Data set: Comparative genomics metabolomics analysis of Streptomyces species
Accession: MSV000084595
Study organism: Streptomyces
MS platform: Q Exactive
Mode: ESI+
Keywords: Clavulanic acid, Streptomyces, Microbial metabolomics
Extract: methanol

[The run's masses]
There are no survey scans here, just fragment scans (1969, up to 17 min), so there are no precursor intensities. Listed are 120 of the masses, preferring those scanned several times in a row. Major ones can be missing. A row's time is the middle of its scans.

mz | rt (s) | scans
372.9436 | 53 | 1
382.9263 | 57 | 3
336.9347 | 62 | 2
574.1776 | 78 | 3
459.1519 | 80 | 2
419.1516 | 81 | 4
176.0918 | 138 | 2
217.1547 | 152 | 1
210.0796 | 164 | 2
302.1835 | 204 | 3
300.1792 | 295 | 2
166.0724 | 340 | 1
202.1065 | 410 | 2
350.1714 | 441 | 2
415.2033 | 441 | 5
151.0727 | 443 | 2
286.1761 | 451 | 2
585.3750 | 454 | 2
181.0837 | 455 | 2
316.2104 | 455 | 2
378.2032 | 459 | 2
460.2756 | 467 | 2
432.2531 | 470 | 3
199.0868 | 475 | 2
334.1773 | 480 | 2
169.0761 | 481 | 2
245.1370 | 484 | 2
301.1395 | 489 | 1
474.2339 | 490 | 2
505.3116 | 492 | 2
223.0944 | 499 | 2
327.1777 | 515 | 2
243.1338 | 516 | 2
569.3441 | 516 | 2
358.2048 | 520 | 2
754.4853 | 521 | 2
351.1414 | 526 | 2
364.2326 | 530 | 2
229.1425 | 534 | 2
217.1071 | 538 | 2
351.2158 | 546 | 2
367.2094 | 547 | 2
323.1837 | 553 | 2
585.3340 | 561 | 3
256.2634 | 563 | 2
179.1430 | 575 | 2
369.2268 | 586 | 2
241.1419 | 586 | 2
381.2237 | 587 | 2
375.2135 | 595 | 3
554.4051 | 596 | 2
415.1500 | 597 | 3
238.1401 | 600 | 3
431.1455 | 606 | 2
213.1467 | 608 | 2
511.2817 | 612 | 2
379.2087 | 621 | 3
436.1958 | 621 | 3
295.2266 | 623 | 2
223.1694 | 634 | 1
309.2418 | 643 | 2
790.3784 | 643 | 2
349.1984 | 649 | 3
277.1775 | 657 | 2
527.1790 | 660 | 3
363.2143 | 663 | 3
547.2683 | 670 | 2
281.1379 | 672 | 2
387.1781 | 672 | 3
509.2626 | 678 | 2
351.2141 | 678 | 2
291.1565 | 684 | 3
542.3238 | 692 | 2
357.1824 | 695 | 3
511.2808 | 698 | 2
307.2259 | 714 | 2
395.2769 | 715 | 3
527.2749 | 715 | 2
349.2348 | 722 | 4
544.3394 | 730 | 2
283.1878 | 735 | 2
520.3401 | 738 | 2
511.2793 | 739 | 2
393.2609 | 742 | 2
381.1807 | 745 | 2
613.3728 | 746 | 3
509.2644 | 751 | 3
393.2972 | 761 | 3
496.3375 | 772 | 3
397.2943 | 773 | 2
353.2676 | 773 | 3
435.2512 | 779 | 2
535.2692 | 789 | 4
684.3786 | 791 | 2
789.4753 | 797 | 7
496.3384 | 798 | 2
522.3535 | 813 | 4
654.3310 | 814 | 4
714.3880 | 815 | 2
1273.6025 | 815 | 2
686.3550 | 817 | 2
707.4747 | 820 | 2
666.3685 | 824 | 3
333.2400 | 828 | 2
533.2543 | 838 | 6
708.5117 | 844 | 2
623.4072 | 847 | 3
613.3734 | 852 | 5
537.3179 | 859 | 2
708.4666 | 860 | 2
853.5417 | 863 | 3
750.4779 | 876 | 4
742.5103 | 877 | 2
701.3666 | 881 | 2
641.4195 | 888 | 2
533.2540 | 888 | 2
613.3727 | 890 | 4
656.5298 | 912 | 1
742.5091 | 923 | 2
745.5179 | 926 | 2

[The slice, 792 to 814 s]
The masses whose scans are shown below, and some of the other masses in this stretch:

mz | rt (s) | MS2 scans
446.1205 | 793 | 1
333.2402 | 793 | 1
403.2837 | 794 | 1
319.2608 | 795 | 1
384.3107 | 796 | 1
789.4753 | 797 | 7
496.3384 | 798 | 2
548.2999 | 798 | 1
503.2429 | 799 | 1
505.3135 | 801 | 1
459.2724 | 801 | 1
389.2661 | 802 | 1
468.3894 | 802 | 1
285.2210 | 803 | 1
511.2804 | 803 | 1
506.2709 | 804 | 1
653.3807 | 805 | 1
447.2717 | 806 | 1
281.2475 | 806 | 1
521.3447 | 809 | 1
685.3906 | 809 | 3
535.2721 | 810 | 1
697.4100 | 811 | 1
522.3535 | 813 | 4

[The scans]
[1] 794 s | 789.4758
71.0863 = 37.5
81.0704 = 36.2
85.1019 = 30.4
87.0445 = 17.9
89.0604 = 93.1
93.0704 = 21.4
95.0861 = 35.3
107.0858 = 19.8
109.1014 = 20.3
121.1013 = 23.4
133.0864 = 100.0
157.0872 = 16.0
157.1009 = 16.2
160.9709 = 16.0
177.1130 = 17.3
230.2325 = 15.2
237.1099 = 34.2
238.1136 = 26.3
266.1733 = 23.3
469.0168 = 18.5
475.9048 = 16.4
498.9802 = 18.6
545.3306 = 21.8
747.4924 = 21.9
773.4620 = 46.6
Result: [M+Na]+ of C42H70O12; a weak lead is COC1CC(CC2CCC(C)C(C(C)C(=O)O)O2)OC2(OC(C)(C3CCC(C)(C4OC(C5OC(O)(COC(C)=O)C(C)CC5C)CC4C)O3)CC2C)C1C or something close to it. Another ion of the same compound would help confirm this.
Annotated peaks:
545.3306 = C26H50NaO10+
237.1099 = C11H18NaO4+
157.1009 = C12H13+
157.0872 = C8H13O3+
121.1013 = C9H13+
109.1014 = C8H13+
107.0858 = C8H11+
95.0861 = C7H11+
93.0704 = C7H9+
87.0445 = C4H7O2+
85.1019 = C6H13+
81.0704 = C6H9+
71.0863 = C5H11+

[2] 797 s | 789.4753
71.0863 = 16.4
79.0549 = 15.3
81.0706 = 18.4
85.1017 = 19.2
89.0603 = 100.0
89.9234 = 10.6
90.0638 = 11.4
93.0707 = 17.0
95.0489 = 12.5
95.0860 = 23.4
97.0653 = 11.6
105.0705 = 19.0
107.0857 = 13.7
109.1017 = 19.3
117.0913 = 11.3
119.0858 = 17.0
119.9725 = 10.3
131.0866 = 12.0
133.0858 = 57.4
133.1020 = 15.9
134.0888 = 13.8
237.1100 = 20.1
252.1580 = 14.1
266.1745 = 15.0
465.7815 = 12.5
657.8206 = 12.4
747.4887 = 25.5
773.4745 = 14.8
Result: [M+Na]+ of C42H70O12; a weak lead is COC1CC(CC2CCC(C)C(C(C)C(=O)O)O2)OC2(OC(C)(C3CCC(C)(C4OC(C5OC(O)(COC(C)=O)C(C)CC5C)CC4C)O3)CC2C)C1C or something close to it. Another ion of the same compound would help confirm this.
Annotated peaks:
237.1100 = C11H18NaO4+
133.1020 = C10H13+
131.0866 = C10H11+
119.0858 = C9H11+
117.0913 = C6H13O2+
109.1017 = C8H13+
107.0857 = C8H11+
105.0705 = C8H9+
97.0653 = C6H9O+
95.0860 = C7H11+
95.0489 = C6H7O+
93.0707 = C7H9+
85.1017 = C6H13+
81.0706 = C6H9+
79.0549 = C6H7+
71.0863 = C5H11+

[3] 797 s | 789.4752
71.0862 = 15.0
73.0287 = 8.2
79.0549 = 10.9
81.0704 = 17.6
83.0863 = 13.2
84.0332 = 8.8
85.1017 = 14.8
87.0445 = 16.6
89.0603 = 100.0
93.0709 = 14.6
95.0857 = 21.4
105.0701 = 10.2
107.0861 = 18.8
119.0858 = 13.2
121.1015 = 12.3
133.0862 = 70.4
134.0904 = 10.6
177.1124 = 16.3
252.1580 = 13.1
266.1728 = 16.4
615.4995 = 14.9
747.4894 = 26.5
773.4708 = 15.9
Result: [M+Na]+ of C42H70O12; a weak lead is COC1CC(CC2CCC(C)C(C(C)C(=O)O)O2)OC2(OC(C)(C3CCC(C)(C4OC(C5OC(O)(COC(C)=O)C(C)CC5C)CC4C)O3)CC2C)C1C or something close to it. Another ion of the same compound would help confirm this.
Annotated peaks:
615.4995 = C39H67O5+
121.1015 = C9H13+
119.0858 = C9H11+
107.0861 = C8H11+
105.0701 = C8H9+
95.0857 = C7H11+
93.0709 = C7H9+
87.0445 = C4H7O2+
85.1017 = C6H13+
83.0863 = C6H11+
81.0704 = C6H9+
79.0549 = C6H7+
73.0287 = C3H5O2+
71.0862 = C5H11+

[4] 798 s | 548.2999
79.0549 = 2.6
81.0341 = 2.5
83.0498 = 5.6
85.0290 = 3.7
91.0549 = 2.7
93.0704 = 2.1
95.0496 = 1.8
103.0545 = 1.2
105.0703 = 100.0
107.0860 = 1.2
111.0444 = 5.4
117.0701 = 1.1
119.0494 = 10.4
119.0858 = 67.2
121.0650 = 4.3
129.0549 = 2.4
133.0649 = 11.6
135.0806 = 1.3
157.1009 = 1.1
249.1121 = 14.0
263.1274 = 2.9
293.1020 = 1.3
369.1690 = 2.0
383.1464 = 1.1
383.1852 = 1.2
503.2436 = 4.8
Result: Best ion formula, uncertain: C33H42NO6+.
Annotated peaks:
503.2436 = C31H35O6+
249.1121 = C14H17O4+
133.0649 = C9H9O+
121.0650 = C8H9O+
119.0858 = C9H11+
119.0494 = C8H7O+
111.0444 = C6H7O2+
105.0703 = C8H9+
83.0498 = C5H7O+

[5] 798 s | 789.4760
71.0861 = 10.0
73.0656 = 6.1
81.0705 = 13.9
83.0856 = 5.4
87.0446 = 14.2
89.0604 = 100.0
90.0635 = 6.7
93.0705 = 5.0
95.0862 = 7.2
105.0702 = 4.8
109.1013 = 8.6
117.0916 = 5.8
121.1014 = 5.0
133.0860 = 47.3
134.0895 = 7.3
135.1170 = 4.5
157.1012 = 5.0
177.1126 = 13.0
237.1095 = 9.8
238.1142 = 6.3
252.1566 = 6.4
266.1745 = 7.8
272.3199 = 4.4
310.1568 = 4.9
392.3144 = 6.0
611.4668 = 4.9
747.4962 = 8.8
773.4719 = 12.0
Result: [M+Na]+ of C42H70O12; a weak lead is COC1CC(CC2CCC(C)C(C(C)C(=O)O)O2)OC2(OC(C)(C3CCC(C)(C4OC(C5OC(O)(COC(C)=O)C(C)CC5C)CC4C)O3)CC2C)C1C or something close to it. Another ion of the same compound would help confirm this.
Annotated peaks:
237.1095 = C11H18NaO4+
157.1012 = C12H13+
135.1170 = C10H15+
121.1014 = C9H13+
117.0916 = C6H13O2+
109.1013 = C8H13+
105.0702 = C8H9+
95.0862 = C7H11+
93.0705 = C7H9+
87.0446 = C4H7O2+
83.0856 = C6H11+
81.0705 = C6H9+
73.0656 = C4H9O+
71.0861 = C5H11+

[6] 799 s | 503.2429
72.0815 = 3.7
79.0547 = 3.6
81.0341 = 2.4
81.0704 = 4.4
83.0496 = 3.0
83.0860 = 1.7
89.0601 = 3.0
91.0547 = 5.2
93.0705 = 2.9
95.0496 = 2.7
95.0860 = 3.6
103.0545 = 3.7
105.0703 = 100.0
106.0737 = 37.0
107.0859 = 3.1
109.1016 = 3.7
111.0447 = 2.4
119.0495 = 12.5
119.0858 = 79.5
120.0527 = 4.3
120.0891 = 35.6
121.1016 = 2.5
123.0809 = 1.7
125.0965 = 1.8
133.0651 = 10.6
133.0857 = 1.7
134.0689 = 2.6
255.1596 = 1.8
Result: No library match. Ranked ion formulas (unconfirmed): C23H39N2O8S+ 0.10. Fragments with one fitting formula: 119.0858 C9H11+, 105.0703 C8H9+, 91.0547 C7H7+.

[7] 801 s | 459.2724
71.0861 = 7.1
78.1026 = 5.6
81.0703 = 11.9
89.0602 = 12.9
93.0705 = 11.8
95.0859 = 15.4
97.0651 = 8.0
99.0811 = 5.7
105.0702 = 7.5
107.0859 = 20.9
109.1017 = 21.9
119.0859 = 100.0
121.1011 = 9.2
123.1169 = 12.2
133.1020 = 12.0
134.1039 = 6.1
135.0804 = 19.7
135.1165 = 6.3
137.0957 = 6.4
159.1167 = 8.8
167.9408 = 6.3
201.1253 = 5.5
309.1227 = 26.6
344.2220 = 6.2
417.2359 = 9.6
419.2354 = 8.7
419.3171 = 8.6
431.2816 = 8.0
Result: Best ion formula, uncertain: C25H40NaO6+. This scan alone may not settle the call.
Annotated peaks:
201.1253 = C12H18NaO+
159.1167 = C12H15+
137.0957 = C9H13O+
135.1165 = C10H15+
135.0804 = C9H11O+
133.1020 = C10H13+
123.1169 = C9H15+
121.1011 = C9H13+
119.0859 = C9H11+
109.1017 = C8H13+
107.0859 = C8H11+
105.0702 = C8H9+
99.0811 = C6H11O+
97.0651 = C6H9O+
95.0859 = C7H11+
93.0705 = C7H9+
81.0703 = C6H9+
71.0861 = C5H11+

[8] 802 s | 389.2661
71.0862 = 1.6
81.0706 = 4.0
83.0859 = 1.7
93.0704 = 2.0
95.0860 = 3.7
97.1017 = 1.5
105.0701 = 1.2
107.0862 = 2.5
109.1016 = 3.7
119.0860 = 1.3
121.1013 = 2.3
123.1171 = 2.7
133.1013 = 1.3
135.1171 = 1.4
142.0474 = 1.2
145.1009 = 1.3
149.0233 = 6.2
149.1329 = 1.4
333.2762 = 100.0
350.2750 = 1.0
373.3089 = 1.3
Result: C22H38NaO4+; most likely C22H38O4 as [M+Na]+. No structure assigned. Another ion of the same compound would help confirm this.
Annotated peaks:
333.2762 = C20H38NaO2+

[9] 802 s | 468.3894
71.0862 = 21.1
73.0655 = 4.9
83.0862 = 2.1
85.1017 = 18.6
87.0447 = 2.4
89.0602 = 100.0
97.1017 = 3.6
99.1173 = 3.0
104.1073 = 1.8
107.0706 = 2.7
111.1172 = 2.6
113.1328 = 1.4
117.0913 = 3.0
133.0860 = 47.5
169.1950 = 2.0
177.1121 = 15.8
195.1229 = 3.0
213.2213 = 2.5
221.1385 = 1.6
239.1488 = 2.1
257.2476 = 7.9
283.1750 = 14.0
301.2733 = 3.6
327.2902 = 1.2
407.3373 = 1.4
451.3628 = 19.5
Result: [M+NH4]+ of C24H50O7; a weak lead is Hexaethylene glycol monododecyl ether, CCCCCCCCCCCCOCCOCCOCCOCCOCCOCCO or something close to it. Likely class: Organooxygen compounds.
Annotated peaks:
451.3628 = C24H51O7+
283.1750 = C12H27O7+
257.2476 = C16H33O2+
85.1017 = C6H13+
73.0655 = C4H9O+
71.0862 = C5H11+

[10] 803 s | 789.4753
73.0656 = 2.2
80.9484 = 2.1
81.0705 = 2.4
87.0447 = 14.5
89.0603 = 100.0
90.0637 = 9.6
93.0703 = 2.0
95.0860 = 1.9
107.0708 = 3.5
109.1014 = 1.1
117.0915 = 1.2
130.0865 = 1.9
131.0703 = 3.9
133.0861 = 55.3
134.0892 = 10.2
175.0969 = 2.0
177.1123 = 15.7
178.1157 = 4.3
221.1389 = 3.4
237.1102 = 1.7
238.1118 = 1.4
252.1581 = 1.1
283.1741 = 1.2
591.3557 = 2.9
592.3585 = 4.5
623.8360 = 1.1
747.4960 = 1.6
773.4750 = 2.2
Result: C42H70NaO12+; most likely C42H70O12 as [M+Na]+. No structure assigned. Another ion of the same compound would help confirm this.
Annotated peaks:
87.0447 = C4H7O2+

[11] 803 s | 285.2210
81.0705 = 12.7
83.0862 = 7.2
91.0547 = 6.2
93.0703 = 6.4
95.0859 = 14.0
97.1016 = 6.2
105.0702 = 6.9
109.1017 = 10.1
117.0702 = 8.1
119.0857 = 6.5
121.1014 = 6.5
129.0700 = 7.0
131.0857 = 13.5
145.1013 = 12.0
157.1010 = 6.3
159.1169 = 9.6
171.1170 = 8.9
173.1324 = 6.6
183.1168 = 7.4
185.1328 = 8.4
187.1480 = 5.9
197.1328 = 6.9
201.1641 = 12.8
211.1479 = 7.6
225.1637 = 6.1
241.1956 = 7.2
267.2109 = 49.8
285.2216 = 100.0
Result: A weak lead: FA 20:5, C20H30O2, [M+H-H2O]+.
Annotated peaks:
285.2216 = C20H29O+ (precursor)
267.2109 = C20H27+
241.1956 = C18H25+
225.1637 = C17H21+
211.1479 = C16H19+
201.1641 = C15H21+
197.1328 = C15H17+
187.1480 = C14H19+
185.1328 = C14H17+
183.1168 = C14H15+
173.1324 = C13H17+
171.1170 = C13H15+
159.1169 = C12H15+
157.1010 = C12H13+
145.1013 = C11H13+
131.0857 = C10H11+
129.0700 = C10H9+
121.1014 = C9H13+
119.0857 = C9H11+
117.0702 = C9H9+
109.1017 = C8H13+
105.0702 = C8H9+
97.1016 = C7H13+
95.0859 = C7H11+
93.0703 = C7H9+
91.0547 = C7H7+
83.0862 = C6H11+
81.0705 = C6H9+

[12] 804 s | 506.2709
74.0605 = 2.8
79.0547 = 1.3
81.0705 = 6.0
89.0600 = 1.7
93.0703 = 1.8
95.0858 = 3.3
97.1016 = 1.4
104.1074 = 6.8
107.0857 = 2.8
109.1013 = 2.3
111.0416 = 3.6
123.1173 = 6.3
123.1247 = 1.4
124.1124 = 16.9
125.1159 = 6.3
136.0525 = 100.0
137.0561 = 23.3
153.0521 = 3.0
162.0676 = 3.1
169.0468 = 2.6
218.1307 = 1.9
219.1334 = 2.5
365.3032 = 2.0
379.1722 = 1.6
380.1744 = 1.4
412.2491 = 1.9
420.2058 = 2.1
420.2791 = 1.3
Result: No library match. No formula scored well. Fragments with one fitting formula: 124.1124 C8H14N+, 123.1173 C9H15+, 104.1074 C5H14NO+, 81.0705 C6H9+.

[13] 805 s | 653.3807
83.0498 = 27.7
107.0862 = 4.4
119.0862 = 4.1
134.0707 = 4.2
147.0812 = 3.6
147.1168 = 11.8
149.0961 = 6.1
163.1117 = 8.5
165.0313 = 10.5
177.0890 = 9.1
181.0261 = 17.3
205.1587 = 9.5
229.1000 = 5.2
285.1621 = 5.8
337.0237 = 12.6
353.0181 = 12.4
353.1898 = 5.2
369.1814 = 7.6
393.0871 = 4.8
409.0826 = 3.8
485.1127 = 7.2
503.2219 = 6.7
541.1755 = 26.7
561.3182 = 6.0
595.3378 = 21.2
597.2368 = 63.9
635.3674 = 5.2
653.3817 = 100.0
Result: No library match. No formula scored well. Fragments with one fitting formula: 163.1117 C11H15O+, 149.0961 C10H13O+, 147.1168 C11H15+, 119.0862 C9H11+, 107.0862 C8H11+, 83.0498 C5H7O+.

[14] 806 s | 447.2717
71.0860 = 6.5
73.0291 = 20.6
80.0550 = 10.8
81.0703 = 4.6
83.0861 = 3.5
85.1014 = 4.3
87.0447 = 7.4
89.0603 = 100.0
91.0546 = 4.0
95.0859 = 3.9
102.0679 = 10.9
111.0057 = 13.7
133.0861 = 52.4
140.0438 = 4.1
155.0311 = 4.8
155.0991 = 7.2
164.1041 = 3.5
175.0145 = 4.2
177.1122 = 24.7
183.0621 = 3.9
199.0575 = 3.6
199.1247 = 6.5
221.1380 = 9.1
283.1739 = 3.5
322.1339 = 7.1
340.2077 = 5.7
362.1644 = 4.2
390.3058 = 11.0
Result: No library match. Ranked ion formulas (unconfirmed): C24H40NaO6+ 0.09. Fragments with one fitting formula: 133.0861 C6H13O3+, 89.0603 C4H9O2+, 87.0447 C4H7O2+, 71.0860 C5H11+.

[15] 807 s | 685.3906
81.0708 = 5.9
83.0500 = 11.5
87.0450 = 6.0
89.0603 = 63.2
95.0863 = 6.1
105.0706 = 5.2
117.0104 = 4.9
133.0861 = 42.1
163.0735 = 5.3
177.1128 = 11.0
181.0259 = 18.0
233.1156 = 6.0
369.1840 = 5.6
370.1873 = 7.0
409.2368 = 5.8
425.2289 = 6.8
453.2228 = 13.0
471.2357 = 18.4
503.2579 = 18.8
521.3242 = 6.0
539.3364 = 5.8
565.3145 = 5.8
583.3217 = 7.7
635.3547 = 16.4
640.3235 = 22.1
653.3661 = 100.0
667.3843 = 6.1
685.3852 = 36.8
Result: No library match. No formula scored well. Neutral losses: CH4O to 653.3661. Fragments with one fitting formula: 133.0861 C6H13O3+, 89.0603 C4H9O2+.

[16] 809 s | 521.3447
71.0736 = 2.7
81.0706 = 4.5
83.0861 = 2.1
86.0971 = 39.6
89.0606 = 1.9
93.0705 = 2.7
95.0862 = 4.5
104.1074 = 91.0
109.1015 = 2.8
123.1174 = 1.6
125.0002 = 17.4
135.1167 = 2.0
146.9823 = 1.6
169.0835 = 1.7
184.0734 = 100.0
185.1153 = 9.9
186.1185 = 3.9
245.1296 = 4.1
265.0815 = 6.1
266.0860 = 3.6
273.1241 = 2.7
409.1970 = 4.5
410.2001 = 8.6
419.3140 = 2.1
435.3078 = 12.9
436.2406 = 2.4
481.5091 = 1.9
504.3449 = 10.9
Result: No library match. No formula scored well. Fragments with one fitting formula: 104.1074 C5H14NO+, 86.0971 C5H12N+.

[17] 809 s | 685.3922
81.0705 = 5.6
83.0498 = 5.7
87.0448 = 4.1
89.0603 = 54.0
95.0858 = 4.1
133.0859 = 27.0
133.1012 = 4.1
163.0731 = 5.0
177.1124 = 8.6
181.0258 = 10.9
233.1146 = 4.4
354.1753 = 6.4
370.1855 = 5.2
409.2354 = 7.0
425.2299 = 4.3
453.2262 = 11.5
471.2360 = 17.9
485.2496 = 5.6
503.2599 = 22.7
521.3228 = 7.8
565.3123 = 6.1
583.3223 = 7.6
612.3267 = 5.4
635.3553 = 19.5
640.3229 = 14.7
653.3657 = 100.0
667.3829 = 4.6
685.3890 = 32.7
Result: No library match. No formula scored well. Fragments with one fitting formula: 133.0859 C6H13O3+, 89.0603 C4H9O2+, 83.0498 C5H7O+, 81.0705 C6H9+.

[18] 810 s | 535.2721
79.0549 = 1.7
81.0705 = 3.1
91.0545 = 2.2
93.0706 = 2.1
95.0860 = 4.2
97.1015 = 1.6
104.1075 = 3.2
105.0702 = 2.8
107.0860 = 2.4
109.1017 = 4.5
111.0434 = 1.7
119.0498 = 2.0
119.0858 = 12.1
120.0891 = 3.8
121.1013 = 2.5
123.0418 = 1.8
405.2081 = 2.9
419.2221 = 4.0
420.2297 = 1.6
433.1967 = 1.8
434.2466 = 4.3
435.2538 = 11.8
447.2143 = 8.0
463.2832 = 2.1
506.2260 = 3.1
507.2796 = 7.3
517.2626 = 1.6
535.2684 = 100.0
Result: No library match. No formula scored well. Neutral losses: H2O to 517.2626. Fragments with one fitting formula: 121.1013 C9H13+, 119.0858 C9H11+, 109.1017 C8H13+, 107.0860 C8H11+, 105.0702 C8H9+, 104.1075 C5H14NO+, 97.1015 C7H13+, 95.0860 C7H11+, 93.0706 C7H9+, 91.0545 C7H7+, 81.0705 C6H9+, 79.0549 C6H7+.

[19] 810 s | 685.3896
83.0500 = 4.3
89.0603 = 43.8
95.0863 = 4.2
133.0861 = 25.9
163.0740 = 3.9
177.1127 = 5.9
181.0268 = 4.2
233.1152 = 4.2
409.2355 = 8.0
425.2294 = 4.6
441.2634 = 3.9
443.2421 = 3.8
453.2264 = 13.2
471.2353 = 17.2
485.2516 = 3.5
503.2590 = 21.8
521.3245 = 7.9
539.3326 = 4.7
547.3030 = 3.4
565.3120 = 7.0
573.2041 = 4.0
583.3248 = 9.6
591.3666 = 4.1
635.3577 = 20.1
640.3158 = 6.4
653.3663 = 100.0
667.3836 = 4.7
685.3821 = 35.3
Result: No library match. No formula scored well. Neutral losses: CH4O to 653.3663. Fragments with one fitting formula: 133.0861 C6H13O3+, 89.0603 C4H9O2+.

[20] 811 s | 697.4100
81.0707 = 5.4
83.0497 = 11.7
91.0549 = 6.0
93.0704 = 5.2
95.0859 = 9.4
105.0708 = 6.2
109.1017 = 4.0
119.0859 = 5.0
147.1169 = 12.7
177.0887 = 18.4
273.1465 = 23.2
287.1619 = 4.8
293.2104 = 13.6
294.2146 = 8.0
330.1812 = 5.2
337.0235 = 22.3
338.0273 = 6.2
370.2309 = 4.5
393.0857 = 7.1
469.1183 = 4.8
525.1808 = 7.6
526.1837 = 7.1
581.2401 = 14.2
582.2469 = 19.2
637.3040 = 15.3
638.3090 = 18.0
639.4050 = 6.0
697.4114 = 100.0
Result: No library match. No formula scored well. Fragments with one fitting formula: 147.1169 C11H15+, 119.0859 C9H11+, 109.1017 C8H13+, 95.0859 C7H11+, 93.0704 C7H9+, 91.0549 C7H7+, 83.0497 C5H7O+.

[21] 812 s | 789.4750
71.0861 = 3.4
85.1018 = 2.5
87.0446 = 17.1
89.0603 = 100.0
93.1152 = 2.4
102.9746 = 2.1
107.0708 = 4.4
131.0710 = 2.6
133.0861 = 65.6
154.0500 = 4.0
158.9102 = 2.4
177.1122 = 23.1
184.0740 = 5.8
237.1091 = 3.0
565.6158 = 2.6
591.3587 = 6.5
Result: [M+Na]+ of C42H70O12; a weak lead is COC1CC(CC2CCC(C)C(C(C)C(=O)O)O2)OC2(OC(C)(C3CCC(C)(C4OC(C5OC(O)(COC(C)=O)C(C)CC5C)CC4C)O3)CC2C)C1C or something close to it. Another ion of the same compound would help confirm this.
Annotated peaks:
107.0708 = C4H11O3+
87.0446 = C4H7O2+

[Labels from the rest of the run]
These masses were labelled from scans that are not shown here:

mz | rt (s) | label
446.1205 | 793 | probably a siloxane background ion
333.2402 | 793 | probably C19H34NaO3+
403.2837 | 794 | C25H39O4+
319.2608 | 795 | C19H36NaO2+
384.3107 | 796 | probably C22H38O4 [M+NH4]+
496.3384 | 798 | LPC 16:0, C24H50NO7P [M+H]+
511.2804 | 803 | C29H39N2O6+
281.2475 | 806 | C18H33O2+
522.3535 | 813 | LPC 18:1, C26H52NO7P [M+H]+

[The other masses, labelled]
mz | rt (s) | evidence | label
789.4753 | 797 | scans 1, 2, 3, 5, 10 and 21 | tentatively COC1CC(CC2CCC(C)C(C(C)C(=O)O)O2)OC2(OC(C)(C3CCC(C)(C4OC(C5OC(O)(COC(C)=O)C(C)CC5C)CC4C)O3)CC2C)C1C or an isomer, C42H70O12 [M+Na]+
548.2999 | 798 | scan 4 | tentatively C33H42NO6+
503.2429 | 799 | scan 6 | unlabelled
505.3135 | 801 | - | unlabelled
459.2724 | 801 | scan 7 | tentatively C25H40NaO6+
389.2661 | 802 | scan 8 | probably C22H38O4 [M+Na]+
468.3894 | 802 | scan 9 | tentatively Hexaethylene glycol monododecyl ether or an isomer, C24H50O7 [M+NH4]+, usually a lab contaminant
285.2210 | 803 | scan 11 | tentatively FA 20:5, C20H30O2 [M+H-H2O]+
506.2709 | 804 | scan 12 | unlabelled
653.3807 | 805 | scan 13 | unlabelled
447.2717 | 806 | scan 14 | unlabelled
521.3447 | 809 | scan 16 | unlabelled
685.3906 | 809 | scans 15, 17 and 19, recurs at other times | unlabelled (perhaps background, or a peak's tail)
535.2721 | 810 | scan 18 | unlabelled
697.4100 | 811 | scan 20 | unlabelled